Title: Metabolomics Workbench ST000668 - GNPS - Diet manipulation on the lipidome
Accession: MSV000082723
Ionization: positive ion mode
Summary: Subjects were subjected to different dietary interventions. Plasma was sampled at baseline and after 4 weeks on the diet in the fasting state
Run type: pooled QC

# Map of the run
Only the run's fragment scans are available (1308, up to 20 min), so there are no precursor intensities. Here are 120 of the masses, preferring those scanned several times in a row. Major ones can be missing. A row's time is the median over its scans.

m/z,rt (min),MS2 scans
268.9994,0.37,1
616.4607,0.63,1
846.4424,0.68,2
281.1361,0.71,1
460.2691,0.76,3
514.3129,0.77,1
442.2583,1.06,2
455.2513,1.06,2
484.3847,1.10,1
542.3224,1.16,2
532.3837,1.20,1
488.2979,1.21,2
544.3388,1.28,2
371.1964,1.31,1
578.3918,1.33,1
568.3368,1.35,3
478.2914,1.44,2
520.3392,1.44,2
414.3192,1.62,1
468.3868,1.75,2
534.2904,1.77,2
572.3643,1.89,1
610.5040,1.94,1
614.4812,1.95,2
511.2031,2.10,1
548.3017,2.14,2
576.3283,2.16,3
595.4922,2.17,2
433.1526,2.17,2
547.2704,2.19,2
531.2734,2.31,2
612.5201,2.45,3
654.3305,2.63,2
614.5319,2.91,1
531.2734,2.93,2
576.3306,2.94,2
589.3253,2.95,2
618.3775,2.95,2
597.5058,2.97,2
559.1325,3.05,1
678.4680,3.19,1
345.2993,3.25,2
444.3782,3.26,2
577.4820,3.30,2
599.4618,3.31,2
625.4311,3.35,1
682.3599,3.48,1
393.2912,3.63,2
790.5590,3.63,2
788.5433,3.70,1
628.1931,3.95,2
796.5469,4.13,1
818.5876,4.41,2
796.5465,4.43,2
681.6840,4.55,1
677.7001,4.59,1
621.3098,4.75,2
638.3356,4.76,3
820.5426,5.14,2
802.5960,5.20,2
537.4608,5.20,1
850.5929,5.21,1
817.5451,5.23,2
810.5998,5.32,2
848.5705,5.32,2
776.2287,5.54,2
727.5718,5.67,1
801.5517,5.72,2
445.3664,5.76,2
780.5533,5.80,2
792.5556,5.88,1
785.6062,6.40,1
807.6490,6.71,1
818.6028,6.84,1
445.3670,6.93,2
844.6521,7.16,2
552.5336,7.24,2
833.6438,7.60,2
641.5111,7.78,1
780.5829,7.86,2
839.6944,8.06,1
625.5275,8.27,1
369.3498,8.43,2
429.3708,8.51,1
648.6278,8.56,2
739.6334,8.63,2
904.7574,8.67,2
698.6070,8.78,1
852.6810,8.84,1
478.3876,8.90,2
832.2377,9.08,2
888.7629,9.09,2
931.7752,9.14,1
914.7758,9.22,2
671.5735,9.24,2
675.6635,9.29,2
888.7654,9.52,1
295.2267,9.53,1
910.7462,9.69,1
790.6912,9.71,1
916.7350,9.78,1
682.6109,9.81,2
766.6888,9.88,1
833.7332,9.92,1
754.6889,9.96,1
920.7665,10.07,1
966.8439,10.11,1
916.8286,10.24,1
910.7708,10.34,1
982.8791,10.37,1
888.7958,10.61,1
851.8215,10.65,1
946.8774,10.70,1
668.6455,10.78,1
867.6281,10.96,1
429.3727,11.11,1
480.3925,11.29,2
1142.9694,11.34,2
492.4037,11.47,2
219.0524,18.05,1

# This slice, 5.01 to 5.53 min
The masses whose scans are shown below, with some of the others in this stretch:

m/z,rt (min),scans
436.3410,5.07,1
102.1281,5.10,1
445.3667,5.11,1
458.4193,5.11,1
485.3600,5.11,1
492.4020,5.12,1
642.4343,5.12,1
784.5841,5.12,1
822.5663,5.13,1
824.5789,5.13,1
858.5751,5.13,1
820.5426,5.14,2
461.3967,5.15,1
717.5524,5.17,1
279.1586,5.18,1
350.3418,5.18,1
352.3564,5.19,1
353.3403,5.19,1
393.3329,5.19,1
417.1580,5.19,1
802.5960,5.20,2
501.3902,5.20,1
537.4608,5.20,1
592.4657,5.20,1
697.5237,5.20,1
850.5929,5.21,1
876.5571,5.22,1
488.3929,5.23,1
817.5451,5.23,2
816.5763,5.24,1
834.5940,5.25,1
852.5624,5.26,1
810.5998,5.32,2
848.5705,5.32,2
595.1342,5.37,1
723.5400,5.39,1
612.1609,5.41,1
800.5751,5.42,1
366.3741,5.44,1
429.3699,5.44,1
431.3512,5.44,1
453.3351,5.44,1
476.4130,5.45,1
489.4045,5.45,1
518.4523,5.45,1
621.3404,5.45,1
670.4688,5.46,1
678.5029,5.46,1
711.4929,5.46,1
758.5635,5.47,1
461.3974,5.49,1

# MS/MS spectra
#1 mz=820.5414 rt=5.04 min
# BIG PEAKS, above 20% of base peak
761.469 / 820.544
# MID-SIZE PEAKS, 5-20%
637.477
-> Likely formula C44H80NO9P ([M+Na]+, ion C44H80NNaO9P+). Likely class: Glycerophospholipids.
Fragment ions:
  761.469 C41H71NaO9P+ loss of C3H9N
  820.544 precursor

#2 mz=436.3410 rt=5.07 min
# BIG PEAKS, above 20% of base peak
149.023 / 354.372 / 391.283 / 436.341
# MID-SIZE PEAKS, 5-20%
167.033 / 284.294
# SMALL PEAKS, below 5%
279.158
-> Likely formula C26H42O4 ([M+NH4]+, ion C26H46NO4+). Some main peaks are unassigned, so the spectrum may be mixed.

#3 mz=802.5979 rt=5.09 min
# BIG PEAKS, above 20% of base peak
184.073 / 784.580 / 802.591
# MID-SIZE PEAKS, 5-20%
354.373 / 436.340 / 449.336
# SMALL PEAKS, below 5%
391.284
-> Tentatively the lipid PC 36:2;O (C44H84NO9P, [M+H]+).
Fragment ions:
  184.073 C5H15NO4P+
  354.373 C23H48NO+
  391.284 C24H39O4+
  436.340 C26H46NO4+
  449.336 C24H50O5P+
  784.580 C44H83NO8P+ loss of H2O
  802.591 precursor

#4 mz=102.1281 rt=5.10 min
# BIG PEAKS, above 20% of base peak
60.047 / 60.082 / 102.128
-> Best ion formula, uncertain: C6H16N+. Some main peaks are unassigned, so the spectrum may be mixed.

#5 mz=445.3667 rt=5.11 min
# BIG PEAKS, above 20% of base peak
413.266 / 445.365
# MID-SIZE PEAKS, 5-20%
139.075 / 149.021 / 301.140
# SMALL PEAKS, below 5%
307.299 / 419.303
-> Composition C29H49O3+; not identified further. This scan alone may not settle the call. Some main peaks are unassigned, so the spectrum may be mixed.

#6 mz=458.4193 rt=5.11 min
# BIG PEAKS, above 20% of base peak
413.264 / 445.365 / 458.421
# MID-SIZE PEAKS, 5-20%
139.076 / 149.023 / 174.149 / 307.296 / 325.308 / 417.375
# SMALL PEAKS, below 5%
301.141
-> Best ion formula, uncertain: C27H56NO4+. This scan alone may not settle the call. Some main peaks are unassigned, so the spectrum may be mixed.

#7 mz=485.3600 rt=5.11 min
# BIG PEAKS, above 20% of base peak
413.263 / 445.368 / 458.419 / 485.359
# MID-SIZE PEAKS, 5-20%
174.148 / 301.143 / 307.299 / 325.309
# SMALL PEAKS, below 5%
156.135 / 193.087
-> Best ion formula, uncertain: C29H50NaO4+. Another ion of the same compound would help confirm this.
Fragment ions:
  307.299 C21H39O+
  325.309 C21H41O2+
  413.263 C24H38NaO4+ loss of C5H12
  445.368 C29H49O3+ loss of HNaO
  485.359 precursor

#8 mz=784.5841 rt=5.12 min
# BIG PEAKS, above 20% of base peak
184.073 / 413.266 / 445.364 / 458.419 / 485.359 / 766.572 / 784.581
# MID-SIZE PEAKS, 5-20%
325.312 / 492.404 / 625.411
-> Likely formula C44H82NO8P ([M+H]+, ion C44H83NO8P+). Likely class: Glycerophospholipids.
Fragment ions:
  184.073 C5H15NO4P+
  445.364 C29H49O3+
  458.419 C27H56NO4+
  485.359 C24H54O7P+
  492.404 C30H54NO4+
  625.411 C34H60NO7P+•
  766.572 C44H81NO7P+ loss of H2O
  784.581 precursor

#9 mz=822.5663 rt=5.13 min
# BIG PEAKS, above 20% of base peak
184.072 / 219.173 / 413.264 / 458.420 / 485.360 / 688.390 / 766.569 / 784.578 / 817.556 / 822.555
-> Best ion formula, uncertain: C46H81NO9P+. This scan alone may not settle the call.

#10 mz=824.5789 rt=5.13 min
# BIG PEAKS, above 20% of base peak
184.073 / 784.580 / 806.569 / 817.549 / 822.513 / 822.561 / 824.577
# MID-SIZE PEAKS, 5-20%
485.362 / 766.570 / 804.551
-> Appears at about the same time as scan 3, and the two masses fit one molecule, C44H84NO9P, as [M+H]+ there and [M+Na]+ here. Going by this scan only: Likely formula C46H82NO9P ([M+H]+, ion C46H83NO9P+). This scan alone may not settle the call.
Fragment ions:
  184.073 C5H15NO4P+
  485.362 C31H49O4+
  766.570 C44H81NO7P+ loss of C2H2O2
  806.569 C46H81NO8P+ loss of H2O
  824.577 precursor

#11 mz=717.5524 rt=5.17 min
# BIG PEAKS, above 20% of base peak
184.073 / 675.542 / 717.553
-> Likely formula C39H77N2O7P ([M+H]+, ion C39H78N2O7P+).
Fragment ions:
  184.073 C5H15NO4P+
  675.542 C37H76N2O6P+ loss of C2H2O
  717.553 precursor

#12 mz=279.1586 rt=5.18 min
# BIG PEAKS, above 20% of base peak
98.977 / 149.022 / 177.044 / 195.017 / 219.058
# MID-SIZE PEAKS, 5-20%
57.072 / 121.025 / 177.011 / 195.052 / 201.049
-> Likely formula C16H22O4 ([M+H]+, ion C16H23O4+). Some main peaks are unassigned, so the spectrum may be mixed.

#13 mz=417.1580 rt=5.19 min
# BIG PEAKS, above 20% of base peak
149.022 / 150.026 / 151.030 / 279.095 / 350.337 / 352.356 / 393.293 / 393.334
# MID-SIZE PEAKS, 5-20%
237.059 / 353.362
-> Best ion formula, uncertain: C19H31O6P2+. This scan alone may not settle the call. Some main peaks are unassigned, so the spectrum may be mixed.

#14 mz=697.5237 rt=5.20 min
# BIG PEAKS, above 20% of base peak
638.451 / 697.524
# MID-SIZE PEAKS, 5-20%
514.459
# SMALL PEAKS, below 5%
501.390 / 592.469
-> [M+Na]+ of SM 32:1;O2, C37H75N2O6P.
Fragment ions:
  638.451 C34H66NNaO6P+ loss of C3H9N
  697.524 precursor

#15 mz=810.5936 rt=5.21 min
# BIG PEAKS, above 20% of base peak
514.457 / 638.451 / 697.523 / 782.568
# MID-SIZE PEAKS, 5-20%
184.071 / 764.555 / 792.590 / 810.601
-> Best ion formula, uncertain: C46H85NO8P+. This scan alone may not settle the call.

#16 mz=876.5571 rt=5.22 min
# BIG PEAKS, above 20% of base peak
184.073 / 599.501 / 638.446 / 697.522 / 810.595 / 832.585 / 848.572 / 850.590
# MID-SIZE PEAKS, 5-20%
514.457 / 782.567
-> Best ion formula, uncertain: C45H83NO13P+.

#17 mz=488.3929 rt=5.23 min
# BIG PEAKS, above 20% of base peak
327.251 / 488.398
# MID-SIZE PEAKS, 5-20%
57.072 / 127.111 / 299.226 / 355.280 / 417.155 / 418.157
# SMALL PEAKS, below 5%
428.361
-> Candidate ion formulas, none certain: C27H54NO6+ 0.41. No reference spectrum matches.

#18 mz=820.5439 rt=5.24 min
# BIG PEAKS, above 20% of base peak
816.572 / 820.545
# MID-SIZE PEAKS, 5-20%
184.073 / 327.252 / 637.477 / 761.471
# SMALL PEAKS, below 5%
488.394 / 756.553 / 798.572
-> Best ion formula, uncertain: C46H79NO9P+.

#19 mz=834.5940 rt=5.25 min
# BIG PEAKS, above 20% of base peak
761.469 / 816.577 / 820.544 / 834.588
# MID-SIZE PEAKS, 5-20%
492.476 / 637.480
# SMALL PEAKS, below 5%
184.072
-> Composition C44H84NO13+; not identified further. This scan alone may not settle the call. Some main peaks are unassigned, so the spectrum may be mixed.

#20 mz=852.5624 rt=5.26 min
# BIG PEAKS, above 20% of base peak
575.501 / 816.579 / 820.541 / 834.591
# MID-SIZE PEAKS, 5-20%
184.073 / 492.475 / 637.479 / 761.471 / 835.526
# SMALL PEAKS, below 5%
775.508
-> Best ion formula, uncertain: C43H83NO13P+.

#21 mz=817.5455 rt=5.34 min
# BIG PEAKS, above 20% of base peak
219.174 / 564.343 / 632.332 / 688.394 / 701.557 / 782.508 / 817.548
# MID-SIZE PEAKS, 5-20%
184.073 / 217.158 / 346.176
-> Likely formula C48H69N3O7 ([M+NH4]+, ion C48H73N4O7+).
Fragment ions:
  217.158 C15H21O+
  219.174 C15H23O+
  346.176 C18H24N3O4+
  564.343 C33H46N3O5+
  632.332 C36H46N3O7+
  688.394 C40H54N3O7+
  701.557 C46H73N2O3+
  782.508 C48H68N3O6+ loss of H2O + NH3
  817.548 precursor
Structure candidates for C48H69N3O7 [M+NH4]+, most likely first:
  CC(C)(C)c1cc(Cn2c(=O)n(Cc3cc(C(C)(C)C)c(O)c(C(C)(C)C)c3)c(=O)n(C(O)c3cc(C(C)(C)C)c(O)c(C(C)(C)C)c3)c2=O)cc(C(C)(C)C)c1O (in silico) 0.12
  CC(C)(C)c1cc(Cn2c(=O)n(Cc3cc(C(C)(C)C)c(O)c(C(C)(C)C)c3)c(=O)n(Cc3cc(C(C)(C)C)c(O)c(C(C)(C)CO)c3)c2=O)cc(C(C)(C)C)c1O (in silico) 0.04
  something else 0.84

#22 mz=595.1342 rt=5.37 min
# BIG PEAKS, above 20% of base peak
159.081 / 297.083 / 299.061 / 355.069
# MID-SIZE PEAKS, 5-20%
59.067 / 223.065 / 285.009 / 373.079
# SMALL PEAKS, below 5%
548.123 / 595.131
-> Likely siloxane background ion.

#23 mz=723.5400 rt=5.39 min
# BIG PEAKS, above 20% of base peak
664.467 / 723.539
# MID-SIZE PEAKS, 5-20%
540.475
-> Tentatively the lipid SM 34:2;O2 (C39H77N2O6P, [M+Na]+).
Fragment ions:
  664.467 C36H68NNaO6P+ loss of C3H9N
  723.539 precursor

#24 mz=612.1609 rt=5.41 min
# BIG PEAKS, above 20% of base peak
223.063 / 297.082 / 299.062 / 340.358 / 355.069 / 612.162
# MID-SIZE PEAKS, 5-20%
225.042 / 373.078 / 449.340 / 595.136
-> Likely siloxane background ion.

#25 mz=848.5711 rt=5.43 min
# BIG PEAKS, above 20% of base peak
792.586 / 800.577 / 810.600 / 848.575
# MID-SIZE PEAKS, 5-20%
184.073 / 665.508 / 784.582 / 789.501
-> Tentatively the lipid PC 38:4;O (C46H84NO9P, [M+Na]+). This scan alone may not settle the call.
Fragment ions:
  789.501 C43H75NaO9P+ loss of C3H9N
  848.575 precursor

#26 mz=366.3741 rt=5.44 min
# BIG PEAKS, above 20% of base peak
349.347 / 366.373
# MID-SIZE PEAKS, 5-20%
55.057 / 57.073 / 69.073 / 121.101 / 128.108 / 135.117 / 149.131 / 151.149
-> Composition C24H48NO+; not identified further. This scan alone may not settle the call.

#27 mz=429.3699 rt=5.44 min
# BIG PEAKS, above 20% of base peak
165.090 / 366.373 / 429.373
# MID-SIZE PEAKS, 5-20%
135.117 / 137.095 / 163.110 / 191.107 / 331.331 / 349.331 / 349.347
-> Composition C29H49O2+; not identified further. This scan alone may not settle the call. Some main peaks are unassigned, so the spectrum may be mixed.

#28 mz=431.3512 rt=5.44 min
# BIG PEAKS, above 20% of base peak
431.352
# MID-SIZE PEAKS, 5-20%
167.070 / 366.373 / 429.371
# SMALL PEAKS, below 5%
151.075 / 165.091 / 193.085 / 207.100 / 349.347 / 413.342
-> Best ion formula, uncertain: C28H47O3+.
Fragment ions:
  151.075 C9H11O2+
  165.091 C10H13O2+
  167.070 C9H11O3+
  193.085 C11H13O3+
  207.100 C12H15O3+
  349.347 C24H45O+ loss of C4H2O2
  413.342 C28H45O2+ loss of H2O
  431.352 precursor

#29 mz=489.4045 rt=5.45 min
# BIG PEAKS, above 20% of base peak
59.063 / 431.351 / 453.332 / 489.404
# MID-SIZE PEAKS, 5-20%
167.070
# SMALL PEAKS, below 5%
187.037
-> Candidate ion formulas, none certain: C30H53N2O3+ 0.26. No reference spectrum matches.

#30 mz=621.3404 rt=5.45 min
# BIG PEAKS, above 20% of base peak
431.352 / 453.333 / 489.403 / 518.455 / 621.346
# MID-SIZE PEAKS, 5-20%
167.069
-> Likely siloxane background ion. This scan alone may not settle the call.

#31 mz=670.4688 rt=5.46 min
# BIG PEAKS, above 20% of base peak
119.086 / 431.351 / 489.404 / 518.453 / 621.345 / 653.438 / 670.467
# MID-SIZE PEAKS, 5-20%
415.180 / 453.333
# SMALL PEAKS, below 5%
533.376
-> Best ion formula, uncertain: C40H64NO7+. This scan alone may not settle the call.
Fragment ions:
  119.086 C9H11+
  431.351 C28H47O3+
  453.333 C30H45O3+
  653.438 C40H61O7+ loss of NH3
  670.467 precursor
Structure candidates for C40H60O7 [M+NH4]+, most likely first:
  CCCCCCCCCCCCCCCCCC(=O)OCC(O)C1OC(c2ccc(C)cc2)OC2COC(c3ccc(C)cc3)OC21 0.27
  something else 0.73

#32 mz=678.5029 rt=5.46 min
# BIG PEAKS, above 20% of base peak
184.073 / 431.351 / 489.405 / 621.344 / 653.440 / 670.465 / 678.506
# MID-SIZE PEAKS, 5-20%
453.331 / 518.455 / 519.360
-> phosphatidylcholine; PC 28:0; C36H72NO8P; [M+H]+.
Fragment ions:
  184.073 C5H15NO4P+
  453.331 C23H50O6P+
  489.405 C28H58O4P+
  518.455 C33H60NO3+
  678.506 precursor

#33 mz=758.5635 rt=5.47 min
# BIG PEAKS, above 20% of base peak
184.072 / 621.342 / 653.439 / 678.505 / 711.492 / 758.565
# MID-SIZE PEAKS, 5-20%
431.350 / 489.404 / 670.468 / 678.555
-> phosphatidylcholine; PC 34:2; C42H80NO8P; [M+H]+.
Fragment ions:
  184.072 C5H15NO4P+
  431.350 C28H47O3+
  489.404 C28H58O4P+
  678.505 C36H73NO8P+ loss of C6H8
  678.555 C41H77NO4P+ loss of CH4O4
  758.565 precursor

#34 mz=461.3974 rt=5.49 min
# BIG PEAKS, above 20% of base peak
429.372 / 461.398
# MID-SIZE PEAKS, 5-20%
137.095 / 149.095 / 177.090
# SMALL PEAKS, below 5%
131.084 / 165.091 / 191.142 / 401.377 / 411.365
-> Likely formula C30H52O3 ([M+H]+, ion C30H53O3+). Likely class: Prenol lipids.
Fragment ions:
  131.084 C10H11+
  137.095 C9H13O+
  149.095 C10H13O+
  165.091 C10H13O2+
  177.090 C11H13O2+
  191.142 C13H19O+
  401.377 C28H49O+ loss of C2H4O2
  429.372 C29H49O2+ loss of CH4O
  461.398 precursor
Structure candidates for C30H52O3 [M+H]+, most likely first:
  COC12OC(C)(CCCC(C)CCCC(C)CCCC(C)C)CCC1=C(C)C(=O)C(C)=C2C 0.23
  COCc1c(C)c(C)c(O)c2c1OC(C)(CCCC(C)CCCC(C)CCCC(C)C)CC2 0.11
  COCc1c(C)c2c(c(C)c1O)CCC(C)(CCCC(C)CCCC(C)CCCC(C)C)O2 0.06
  COC1Cc2c(C)c(O)c(C)c(C)c2OC1(C)CCCC(C)CCCC(C)CCCC(C)C 0.06
  COC(C)(CCCC(C)CCCC(C)CCCC(C)C)CCC1=C(C)C(=O)C(C)=C(C)C1=O 0.06
  something else 0.48

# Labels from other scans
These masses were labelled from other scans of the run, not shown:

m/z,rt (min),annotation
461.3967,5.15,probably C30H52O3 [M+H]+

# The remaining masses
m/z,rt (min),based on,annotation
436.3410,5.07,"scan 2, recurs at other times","probably C26H42O4 [M+NH4]+ (the spectrum may be mixed) (perhaps background, or a peak's tail)"
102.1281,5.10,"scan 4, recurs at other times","tentatively C6H16N+ (the spectrum may be mixed) (perhaps background, or a peak's tail)"
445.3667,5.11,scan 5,probably C29H49O3+ (the spectrum may be mixed)
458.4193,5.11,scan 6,tentatively C27H56NO4+ (the spectrum may be mixed)
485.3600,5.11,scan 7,tentatively C29H50NaO4+
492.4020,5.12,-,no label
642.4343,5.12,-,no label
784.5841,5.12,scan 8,probably C44H82NO8P [M+H]+
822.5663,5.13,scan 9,tentatively C46H81NO9P+
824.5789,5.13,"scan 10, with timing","probably C46H82NO9P [M+H]+, though it may just be [M+Na]+ of the molecule that gives 802.5960 (tentatively PC 36:2;O)"
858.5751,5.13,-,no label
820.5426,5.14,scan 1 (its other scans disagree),probably C44H80NO9P [M+Na]+
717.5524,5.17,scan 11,probably C39H77N2O7P [M+H]+
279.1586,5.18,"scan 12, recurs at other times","probably C16H22O4 [M+H]+ (the spectrum may be mixed) (perhaps background, or a peak's tail)"
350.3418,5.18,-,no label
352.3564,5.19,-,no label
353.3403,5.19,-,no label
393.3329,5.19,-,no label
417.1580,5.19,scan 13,tentatively C19H31O6P2+ (the spectrum may be mixed)
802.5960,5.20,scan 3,"tentatively PC 36:2;O, C44H84NO9P [M+H]+"
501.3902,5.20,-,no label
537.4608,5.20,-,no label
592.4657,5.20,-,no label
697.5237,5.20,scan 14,"SM 32:1;O2, C37H75N2O6P [M+Na]+"
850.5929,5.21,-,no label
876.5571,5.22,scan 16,tentatively C45H83NO13P+
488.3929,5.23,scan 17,no label
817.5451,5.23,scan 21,probably C48H69N3O7 [M+NH4]+
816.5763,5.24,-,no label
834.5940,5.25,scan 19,probably C44H84NO13+ (the spectrum may be mixed)
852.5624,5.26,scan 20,tentatively C43H83NO13P+
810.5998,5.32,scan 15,tentatively C46H85NO8P+
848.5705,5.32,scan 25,"tentatively PC 38:4;O, C46H84NO9P [M+Na]+"
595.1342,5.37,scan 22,probably a siloxane background ion
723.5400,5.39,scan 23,"tentatively SM 34:2;O2, C39H77N2O6P [M+Na]+"
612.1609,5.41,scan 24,probably a siloxane background ion
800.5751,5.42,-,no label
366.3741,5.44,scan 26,probably C24H48NO+
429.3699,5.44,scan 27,probably C29H49O2+ (the spectrum may be mixed)
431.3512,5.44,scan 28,tentatively C28H47O3+
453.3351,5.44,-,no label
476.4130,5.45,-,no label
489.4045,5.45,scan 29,no label
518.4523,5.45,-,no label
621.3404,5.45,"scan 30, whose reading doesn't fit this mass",no label
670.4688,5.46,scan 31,tentatively C40H64NO7+
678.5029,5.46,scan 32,"PC 28:0, C36H72NO8P [M+H]+"
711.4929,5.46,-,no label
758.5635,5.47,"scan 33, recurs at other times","PC 34:2, C42H80NO8P [M+H]+ (perhaps background, or a peak's tail)"
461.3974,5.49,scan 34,probably C30H52O3 [M+H]+